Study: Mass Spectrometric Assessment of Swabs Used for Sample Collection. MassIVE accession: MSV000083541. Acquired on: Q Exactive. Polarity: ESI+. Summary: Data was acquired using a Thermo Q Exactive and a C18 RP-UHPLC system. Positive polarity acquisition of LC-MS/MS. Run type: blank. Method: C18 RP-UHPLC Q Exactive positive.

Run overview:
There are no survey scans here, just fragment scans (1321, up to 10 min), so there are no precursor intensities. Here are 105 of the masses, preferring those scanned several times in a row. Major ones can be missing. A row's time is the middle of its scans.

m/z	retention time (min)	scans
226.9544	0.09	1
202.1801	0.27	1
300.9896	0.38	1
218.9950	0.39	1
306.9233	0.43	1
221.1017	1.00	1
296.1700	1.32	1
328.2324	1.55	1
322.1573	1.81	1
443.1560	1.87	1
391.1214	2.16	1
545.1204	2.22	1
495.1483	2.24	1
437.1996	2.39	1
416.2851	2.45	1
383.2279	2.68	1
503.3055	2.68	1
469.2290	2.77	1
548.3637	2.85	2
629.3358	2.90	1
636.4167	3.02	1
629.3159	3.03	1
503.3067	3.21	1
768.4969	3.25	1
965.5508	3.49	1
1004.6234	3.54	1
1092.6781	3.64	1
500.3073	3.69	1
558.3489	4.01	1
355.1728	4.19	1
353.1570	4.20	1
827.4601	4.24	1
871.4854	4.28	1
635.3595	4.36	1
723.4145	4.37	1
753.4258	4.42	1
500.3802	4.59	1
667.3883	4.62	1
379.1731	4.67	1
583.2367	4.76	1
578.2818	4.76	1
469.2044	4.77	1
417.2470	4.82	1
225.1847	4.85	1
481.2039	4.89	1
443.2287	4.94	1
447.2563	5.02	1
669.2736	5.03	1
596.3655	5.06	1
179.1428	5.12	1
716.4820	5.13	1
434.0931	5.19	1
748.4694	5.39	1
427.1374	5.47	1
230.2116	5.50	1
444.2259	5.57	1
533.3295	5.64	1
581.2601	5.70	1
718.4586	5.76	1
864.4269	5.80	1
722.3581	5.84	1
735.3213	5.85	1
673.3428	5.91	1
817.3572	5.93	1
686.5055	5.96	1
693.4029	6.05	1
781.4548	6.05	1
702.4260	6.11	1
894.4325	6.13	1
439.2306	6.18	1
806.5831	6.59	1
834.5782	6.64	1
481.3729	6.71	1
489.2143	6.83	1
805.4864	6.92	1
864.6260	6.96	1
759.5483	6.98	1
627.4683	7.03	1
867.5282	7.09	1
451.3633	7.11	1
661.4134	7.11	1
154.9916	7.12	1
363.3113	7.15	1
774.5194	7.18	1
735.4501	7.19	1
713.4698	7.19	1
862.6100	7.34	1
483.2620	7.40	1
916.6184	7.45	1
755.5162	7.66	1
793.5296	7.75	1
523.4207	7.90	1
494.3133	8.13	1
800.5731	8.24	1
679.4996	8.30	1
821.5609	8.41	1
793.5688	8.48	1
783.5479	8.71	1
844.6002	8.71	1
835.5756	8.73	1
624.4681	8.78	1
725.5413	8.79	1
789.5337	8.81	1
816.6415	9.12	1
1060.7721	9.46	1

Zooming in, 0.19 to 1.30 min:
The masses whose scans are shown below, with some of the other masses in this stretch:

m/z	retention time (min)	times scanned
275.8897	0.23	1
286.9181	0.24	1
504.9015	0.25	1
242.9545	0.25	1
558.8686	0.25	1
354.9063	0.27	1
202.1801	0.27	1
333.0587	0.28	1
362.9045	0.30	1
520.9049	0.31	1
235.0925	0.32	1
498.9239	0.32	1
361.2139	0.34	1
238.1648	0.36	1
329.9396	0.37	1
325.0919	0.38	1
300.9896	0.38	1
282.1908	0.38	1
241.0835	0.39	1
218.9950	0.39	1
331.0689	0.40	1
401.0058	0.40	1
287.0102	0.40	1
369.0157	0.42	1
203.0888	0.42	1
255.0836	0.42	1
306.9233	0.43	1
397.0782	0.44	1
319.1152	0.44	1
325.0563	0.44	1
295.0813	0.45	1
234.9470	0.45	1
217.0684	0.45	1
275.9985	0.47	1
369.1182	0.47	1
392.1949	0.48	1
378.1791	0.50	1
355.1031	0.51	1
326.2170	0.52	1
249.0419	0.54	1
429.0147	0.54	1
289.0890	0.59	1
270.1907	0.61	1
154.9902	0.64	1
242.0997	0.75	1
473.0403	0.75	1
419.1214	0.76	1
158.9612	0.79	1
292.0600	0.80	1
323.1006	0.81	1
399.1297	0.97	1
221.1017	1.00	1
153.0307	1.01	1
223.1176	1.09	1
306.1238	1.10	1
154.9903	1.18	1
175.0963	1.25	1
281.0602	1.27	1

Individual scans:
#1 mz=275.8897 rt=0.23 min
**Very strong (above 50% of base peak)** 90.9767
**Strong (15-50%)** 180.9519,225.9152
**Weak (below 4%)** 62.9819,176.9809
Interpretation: Reads as inorganic or metal-containing ion.

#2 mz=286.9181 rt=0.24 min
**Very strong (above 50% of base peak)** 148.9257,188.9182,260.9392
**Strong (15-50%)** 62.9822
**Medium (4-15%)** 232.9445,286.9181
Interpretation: Reads as inorganic or metal-containing ion.

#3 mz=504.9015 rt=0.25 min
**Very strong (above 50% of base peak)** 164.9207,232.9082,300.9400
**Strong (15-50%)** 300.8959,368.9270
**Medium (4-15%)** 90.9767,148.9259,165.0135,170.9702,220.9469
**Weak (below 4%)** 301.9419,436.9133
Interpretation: Reads as inorganic or metal-containing ion.

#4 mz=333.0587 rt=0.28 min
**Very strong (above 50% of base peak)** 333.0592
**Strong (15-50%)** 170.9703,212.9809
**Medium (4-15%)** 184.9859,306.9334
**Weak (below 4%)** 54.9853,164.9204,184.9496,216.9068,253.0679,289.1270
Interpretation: Reads as inorganic or metal-containing ion.

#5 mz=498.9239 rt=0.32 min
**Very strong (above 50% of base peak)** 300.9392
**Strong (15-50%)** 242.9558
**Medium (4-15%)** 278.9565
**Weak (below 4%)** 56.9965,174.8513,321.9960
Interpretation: Reads as inorganic or metal-containing ion.

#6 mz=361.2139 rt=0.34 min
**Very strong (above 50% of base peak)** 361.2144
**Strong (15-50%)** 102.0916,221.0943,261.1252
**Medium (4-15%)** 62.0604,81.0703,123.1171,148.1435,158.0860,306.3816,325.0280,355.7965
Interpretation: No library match. No formula scored well. Small ions: 123.1171 C9H15+, 102.0916 C5H12NO+, 81.0703 C6H9+, 62.0604 C2H8NO+.

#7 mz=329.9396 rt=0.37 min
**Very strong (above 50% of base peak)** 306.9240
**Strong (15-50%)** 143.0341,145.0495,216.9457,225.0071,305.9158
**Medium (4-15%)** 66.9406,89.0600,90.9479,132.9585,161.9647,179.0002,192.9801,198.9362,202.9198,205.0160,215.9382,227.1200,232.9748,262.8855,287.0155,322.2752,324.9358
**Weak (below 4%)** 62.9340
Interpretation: Reads as inorganic or metal-containing ion.

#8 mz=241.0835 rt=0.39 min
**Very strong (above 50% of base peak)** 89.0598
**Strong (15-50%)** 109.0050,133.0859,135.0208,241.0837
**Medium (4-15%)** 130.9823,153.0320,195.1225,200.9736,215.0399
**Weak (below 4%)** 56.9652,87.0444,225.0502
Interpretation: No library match. Candidate ion formulas, none certain: C8H18O6P+ 0.79. If right, neutral C8H17O6P, [M+H]+. Under C8H18O6P+: peaks explained: 153.0320 C4H10O4P+, 135.0208 C4H8O3P+, 109.0050 C2H6O3P+, 89.0598 C4H9O2+.

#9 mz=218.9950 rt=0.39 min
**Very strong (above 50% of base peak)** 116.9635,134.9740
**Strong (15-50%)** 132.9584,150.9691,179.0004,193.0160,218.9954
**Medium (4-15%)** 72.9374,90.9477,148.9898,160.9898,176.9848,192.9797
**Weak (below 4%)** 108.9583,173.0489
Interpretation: Reads as inorganic or metal-containing ion.

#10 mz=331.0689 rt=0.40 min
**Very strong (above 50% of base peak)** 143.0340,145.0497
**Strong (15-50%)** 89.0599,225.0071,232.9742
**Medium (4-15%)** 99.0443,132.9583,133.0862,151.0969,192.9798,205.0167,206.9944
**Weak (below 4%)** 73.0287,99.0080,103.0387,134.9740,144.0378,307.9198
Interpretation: Ion C10H19O10S+, likely [M+H]+ of C10H18O10S; structure open.
Fragment ions:
232.9742: C7H5O7S+
225.0071: C6H9O7S+
205.0167: C7H9O5S+
151.0969: C6H15O4+
145.0497: C6H9O4+
143.0340: C6H7O4+
132.9583: C3HO4S+
99.0443: C5H7O2+
89.0599: C4H9O2+
Ranked candidates for C10H18O10S [M+H]+:
O=C(CC(C(=O)O)S(=O)(=O)O)OCCOCCOCCO (0.26)
O=C(O)CC(C(=O)OCCOCCOCCO)S(=O)(=O)O (in silico) (0.13)
other (0.61)

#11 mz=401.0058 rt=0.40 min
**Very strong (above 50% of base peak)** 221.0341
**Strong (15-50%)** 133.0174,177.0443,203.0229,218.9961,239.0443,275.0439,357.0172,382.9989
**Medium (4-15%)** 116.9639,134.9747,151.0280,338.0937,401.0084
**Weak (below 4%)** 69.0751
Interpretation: Reads as metal adduct ion.

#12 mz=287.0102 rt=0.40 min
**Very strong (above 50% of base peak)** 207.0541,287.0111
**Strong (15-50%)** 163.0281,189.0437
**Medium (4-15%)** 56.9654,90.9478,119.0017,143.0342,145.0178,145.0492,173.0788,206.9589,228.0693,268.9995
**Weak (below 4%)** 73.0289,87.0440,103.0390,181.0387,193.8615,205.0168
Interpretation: Reads as metal adduct ion.

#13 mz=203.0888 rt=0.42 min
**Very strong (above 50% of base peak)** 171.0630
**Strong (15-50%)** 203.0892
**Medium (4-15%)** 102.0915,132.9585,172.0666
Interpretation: Best ion formula, uncertain: C7H16NaO5+.
Fragment ions:
203.0892: C7H16NaO5+ precursor
171.0630: C6H12NaO4+ loss of CH4O
Ranked candidates for C7H16O5 [M+Na]+:
COC(CC(O)C(O)CO)OC (in silico) (0.11)
other (0.89)

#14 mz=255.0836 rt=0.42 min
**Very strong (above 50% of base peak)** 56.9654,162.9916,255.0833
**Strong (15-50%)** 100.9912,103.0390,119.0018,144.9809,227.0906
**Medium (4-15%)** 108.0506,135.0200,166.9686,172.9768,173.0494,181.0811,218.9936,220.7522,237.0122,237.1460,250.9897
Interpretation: Best ion formula, uncertain: C10H16NaO6+. A better scan would help confirm this. Some main peaks are unassigned, so the spectrum may be mixed.

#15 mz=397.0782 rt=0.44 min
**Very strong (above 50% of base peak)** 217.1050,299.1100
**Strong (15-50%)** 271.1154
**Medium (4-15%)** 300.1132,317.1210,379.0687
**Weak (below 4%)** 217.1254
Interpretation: Best ion formula, uncertain: C12H22NaO11S+.
Fragment ions:
379.0687: C12H20NaO10S+ loss of H2O
317.1210: C12H22NaO8+ loss of SO3
299.1100: C12H20NaO7+ loss of H2O4S
271.1154: C11H20NaO6+
217.1050: C8H18NaO5+
Ranked candidates for C12H22O11S [M+Na]+:
O=C(O)CC(C(=O)OCCOCCOCCOCCO)S(=O)(=O)O (in silico) (0.10)
other (0.90)

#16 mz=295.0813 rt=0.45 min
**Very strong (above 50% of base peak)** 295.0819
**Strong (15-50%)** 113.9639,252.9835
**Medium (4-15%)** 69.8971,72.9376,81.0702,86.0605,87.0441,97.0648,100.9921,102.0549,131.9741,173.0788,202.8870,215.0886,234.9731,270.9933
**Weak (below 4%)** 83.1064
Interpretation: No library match. No formula scored well. Small ions: 102.0549 C4H8NO2+, 97.0648 C6H9O+, 87.0441 C4H7O2+, 86.0605 C4H8NO+, 81.0702 C6H9+.

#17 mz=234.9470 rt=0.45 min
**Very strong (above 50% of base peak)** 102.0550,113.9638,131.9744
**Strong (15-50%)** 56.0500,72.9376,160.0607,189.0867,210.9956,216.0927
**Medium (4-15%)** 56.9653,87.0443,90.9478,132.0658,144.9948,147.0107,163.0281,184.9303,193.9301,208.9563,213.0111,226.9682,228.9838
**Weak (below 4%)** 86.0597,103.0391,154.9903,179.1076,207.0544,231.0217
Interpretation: Likely iron adduct ion: FeC4H7N2O4S+.

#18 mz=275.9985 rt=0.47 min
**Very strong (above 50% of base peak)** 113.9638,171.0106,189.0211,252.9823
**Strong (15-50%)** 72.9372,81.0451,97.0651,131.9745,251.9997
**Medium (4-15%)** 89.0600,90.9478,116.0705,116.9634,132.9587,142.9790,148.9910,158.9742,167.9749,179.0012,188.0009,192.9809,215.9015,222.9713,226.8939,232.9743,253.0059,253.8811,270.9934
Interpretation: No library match. Candidate ion formulas, none certain: C9H10NO5S2+ 0.26.

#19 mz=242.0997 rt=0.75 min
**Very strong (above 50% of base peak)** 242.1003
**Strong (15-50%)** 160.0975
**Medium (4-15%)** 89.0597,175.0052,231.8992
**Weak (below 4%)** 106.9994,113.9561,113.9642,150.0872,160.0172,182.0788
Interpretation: Best ion formula, uncertain: C9H17NNaO5+. A better scan would help confirm this.
Fragment ions:
242.1003: C9H17NNaO5+ precursor
182.0788: C7H13NNaO3+ loss of C2H4O2
160.0975: C7H14NO3+ loss of C2H3NaO2
89.0597: C4H9O2+

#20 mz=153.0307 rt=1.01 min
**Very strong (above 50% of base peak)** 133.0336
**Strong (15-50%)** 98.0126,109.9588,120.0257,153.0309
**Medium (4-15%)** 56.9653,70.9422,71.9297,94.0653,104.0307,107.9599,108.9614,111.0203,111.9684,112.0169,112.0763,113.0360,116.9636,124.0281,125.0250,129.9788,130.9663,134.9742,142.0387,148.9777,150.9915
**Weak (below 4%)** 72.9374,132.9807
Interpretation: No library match. No formula scored well. Neutral losses: C2H2O to 111.0203.

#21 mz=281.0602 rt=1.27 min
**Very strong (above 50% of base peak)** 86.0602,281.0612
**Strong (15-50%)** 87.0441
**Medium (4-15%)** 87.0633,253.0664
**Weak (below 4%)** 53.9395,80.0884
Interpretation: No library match. No formula scored well. Small ions: 87.0441 C4H7O2+, 86.0602 C4H8NO+.

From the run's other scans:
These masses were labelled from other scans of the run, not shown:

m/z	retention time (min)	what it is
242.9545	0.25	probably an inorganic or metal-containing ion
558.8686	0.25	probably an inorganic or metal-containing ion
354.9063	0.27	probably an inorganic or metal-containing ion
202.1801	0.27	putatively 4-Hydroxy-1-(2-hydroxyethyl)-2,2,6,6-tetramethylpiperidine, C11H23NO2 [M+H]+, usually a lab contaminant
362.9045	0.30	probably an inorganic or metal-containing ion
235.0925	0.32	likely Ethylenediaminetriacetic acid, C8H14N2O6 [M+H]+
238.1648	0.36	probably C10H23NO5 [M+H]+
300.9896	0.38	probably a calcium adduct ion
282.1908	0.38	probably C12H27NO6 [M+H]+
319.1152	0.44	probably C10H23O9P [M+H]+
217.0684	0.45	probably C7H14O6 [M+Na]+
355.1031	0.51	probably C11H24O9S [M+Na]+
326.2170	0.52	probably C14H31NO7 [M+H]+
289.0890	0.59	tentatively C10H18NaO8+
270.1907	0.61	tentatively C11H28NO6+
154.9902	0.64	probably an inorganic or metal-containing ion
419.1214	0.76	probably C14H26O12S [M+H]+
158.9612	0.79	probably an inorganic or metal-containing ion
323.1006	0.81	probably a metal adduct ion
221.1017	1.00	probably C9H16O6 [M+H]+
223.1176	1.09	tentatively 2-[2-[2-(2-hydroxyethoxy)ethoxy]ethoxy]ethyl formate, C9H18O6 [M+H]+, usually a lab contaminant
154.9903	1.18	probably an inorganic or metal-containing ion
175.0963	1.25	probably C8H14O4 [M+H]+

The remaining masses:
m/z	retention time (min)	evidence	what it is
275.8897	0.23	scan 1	probably an inorganic or metal-containing ion
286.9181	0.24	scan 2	probably an inorganic or metal-containing ion
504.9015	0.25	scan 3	probably an inorganic or metal-containing ion
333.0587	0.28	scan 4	probably an inorganic or metal-containing ion
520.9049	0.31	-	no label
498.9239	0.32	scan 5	probably an inorganic or metal-containing ion
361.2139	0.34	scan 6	no label
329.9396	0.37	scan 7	probably an inorganic or metal-containing ion
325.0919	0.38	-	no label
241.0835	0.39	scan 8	no label
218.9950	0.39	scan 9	probably an inorganic or metal-containing ion
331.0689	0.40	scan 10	probably C10H18O10S [M+H]+
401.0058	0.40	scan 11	probably a metal adduct ion
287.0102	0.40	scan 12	probably a metal adduct ion
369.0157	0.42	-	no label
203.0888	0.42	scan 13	tentatively C7H16NaO5+
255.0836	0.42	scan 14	tentatively C10H16NaO6+ (the spectrum may be mixed)
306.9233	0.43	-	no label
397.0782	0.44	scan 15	tentatively C12H22NaO11S+
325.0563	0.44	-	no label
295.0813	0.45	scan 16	no label
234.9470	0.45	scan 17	probably an iron adduct ion
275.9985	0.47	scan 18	no label
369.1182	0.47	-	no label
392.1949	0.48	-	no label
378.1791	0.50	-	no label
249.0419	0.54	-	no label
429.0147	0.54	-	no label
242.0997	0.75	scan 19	tentatively C9H17NNaO5+
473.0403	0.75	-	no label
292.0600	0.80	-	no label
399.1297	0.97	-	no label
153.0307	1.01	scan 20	no label
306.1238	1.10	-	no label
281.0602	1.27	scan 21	no label